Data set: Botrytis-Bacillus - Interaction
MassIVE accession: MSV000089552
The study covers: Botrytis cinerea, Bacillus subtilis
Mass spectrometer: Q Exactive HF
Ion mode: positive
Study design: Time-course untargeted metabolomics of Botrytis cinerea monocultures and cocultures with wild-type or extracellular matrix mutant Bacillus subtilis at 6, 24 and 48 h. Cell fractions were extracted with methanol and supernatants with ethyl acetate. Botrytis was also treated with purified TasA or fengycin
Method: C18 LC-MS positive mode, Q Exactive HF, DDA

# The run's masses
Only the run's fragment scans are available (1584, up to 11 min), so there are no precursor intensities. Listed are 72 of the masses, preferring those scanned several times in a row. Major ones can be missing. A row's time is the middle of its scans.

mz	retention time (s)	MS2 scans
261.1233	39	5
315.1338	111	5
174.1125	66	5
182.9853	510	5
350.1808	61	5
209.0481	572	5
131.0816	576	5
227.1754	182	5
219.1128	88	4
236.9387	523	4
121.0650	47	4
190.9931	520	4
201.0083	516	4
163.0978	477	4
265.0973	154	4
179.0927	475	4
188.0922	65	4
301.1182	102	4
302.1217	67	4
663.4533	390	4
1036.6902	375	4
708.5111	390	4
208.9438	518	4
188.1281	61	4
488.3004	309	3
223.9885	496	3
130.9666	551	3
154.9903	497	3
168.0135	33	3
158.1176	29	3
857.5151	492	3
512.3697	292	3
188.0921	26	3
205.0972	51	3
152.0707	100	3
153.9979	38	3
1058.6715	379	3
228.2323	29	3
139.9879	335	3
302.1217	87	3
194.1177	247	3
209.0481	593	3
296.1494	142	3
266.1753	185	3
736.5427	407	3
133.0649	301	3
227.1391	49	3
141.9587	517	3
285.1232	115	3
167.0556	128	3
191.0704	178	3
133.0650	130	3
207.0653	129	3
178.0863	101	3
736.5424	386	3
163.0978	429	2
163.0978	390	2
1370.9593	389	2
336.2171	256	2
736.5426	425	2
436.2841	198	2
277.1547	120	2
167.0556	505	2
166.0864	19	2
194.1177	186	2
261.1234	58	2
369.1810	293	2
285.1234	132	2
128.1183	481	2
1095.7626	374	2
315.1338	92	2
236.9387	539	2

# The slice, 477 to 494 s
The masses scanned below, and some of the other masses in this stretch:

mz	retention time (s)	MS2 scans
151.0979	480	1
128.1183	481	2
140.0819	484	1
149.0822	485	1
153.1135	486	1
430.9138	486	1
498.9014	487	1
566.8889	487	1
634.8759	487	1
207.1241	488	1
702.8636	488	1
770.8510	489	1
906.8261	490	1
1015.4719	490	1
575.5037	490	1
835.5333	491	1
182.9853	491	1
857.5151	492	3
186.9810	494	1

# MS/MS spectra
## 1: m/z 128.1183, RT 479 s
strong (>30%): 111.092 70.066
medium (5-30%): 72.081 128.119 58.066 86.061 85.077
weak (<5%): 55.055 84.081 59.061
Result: Composition C6H14N3+; not identified further. Confidence 1.00.
Structure candidates for C6H13N3 [M+H]+, most likely first: (2-methyl-1,4,5,6-tetrahydropyrimidin-6-yl)methanamine, CC1=NCCC(CN)N1, p=0.12; 3-(3-aminopropylamino)propanenitrile, N#CCCNCCCN, p=0.06; other, p=0.82
Peaks: 128.119 precursor; 111.092 C6H11N2+; 85.077 C4H9N2+; 72.081 C4H10N+; 70.066 C4H8N+; 58.066 C3H8N+; 55.055 C4H7+

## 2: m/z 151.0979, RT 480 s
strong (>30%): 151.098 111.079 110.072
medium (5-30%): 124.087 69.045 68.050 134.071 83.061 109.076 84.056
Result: Composition C7H11N4+; not identified further. Confidence 0.99.
Peaks: 151.098 precursor; 134.071 C7H8N3+; 124.087 C6H10N3+; 110.072 C5H8N3+; 109.076 C6H9N2+; 84.056 C3H6N3+; 83.061 C4H7N2+; 69.045 C3H5N2+; 68.050 C4H6N+

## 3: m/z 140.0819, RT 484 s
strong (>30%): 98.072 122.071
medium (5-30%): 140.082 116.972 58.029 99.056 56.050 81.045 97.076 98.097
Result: Likely formula C6H9N3O ([M+H]+, ion C6H10N3O+). Confidence 0.96. Likely class: Organonitrogen compounds.
Structure candidates for C6H9N3O [M+H]+, most likely first: N-(1-methylpyrazol-4-yl)acetamide, CC(=O)Nc1cnn(C)c1, p=0.07; N-(2-methyl-1H-imidazol-5-yl)acetamide, CC(=O)Nc1cnc(C)[nH]1, p=0.06; other, p=0.87
Peaks: 140.082 precursor; 122.071 C6H8N3+; 99.056 C4H7N2O+; 98.072 C4H8N3+; 97.076 C5H9N2+; 81.045 C4H5N2+; 58.029 C2H4NO+; 56.050 C3H6N+

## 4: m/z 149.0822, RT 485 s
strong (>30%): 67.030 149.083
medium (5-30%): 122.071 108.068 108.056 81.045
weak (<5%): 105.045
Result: Composition C7H9N4+; not identified further. Confidence 1.00.
Peaks: 149.083 precursor; 122.071 C6H8N3+; 108.068 C6H8N2+•; 108.056 C5H6N3+; 105.045 C6H5N2+; 81.045 C4H5N2+; 67.030 C3H3N2+

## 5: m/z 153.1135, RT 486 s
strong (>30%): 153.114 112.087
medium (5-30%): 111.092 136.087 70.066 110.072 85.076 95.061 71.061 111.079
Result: Composition C7H13N4+; not identified further. Confidence 1.00.
Peaks: 153.114 precursor; 136.087 C7H10N3+; 112.087 C5H10N3+; 111.092 C6H11N2+; 110.072 C5H8N3+; 95.061 C5H7N2+; 85.076 C4H9N2+; 71.061 C3H7N2+; 70.066 C4H8N+

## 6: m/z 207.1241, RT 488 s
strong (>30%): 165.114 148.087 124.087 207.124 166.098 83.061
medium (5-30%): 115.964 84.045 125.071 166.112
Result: Composition C10H15N4O+; not identified further. Confidence 1.00.
Peaks: 207.124 precursor; 166.098 C8H12N3O+; 165.114 C8H13N4+; 148.087 C8H10N3+; 125.071 C6H9N2O+; 124.087 C6H10N3+; 84.045 C4H6NO+; 83.061 C4H7N2+

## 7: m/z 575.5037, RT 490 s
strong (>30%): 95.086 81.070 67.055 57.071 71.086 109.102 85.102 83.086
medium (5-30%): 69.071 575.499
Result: Composition C37H67O4+; not identified further. Confidence 1.00. Likely class: Glycerolipids.
Peaks: 575.499 precursor; 109.102 C8H13+; 95.086 C7H11+; 85.102 C6H13+; 83.086 C6H11+; 81.070 C6H9+; 71.086 C5H11+; 69.071 C5H9+; 67.055 C5H7+; 57.071 C4H9+

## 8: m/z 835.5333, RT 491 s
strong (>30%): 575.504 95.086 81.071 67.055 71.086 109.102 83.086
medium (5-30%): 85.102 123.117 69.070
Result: [M+H]+ of PI 34:2, C43H79O13P. Confidence 0.95.
Peaks: 575.504 C37H67O4+; 123.117 C9H15+; 109.102 C8H13+; 95.086 C7H11+; 85.102 C6H13+; 83.086 C6H11+; 81.071 C6H9+; 71.086 C5H11+; 69.070 C5H9+; 67.055 C5H7+

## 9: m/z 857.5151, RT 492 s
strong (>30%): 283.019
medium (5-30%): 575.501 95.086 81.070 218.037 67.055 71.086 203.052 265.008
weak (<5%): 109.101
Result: Comes out with scan 8, and the two masses fit one molecule, C43H79O13P, as [M+H]+ there and [M+Na]+ here. That would make the ion C43H79NaO13P+.
Peaks: 575.501 C35H68NaO4+; 283.019 C6H13NaO9P+; 265.008 C6H11NaO8P+; 203.052 C6H12NaO6+; 109.101 C8H13+; 95.086 C7H11+; 81.070 C6H9+; 71.086 C5H11+; 67.055 C5H7+

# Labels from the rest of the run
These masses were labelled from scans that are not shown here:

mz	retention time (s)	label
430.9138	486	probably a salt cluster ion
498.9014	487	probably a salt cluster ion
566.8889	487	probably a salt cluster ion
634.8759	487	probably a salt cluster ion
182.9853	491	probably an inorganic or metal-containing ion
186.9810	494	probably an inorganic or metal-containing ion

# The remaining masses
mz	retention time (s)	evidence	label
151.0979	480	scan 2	C7H11N4+
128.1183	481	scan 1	C6H14N3+
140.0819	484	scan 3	probably C6H9N3O [M+H]+
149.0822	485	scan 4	C7H9N4+
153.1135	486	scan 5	C7H13N4+
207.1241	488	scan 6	C10H15N4O+
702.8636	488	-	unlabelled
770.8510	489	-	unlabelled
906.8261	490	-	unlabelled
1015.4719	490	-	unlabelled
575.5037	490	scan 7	C37H67O4+
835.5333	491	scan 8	PI 34:2, C43H79O13P [M+H]+
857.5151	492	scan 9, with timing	probably [M+Na]+ of the molecule that gives 835.5333 (PI 34:2)

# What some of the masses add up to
- At 491 s, 2 masses probably come from one molecule, PI 34:2 (C43H79O13P): 835.5333 [M+H]+ and 857.5151 [M+Na]+.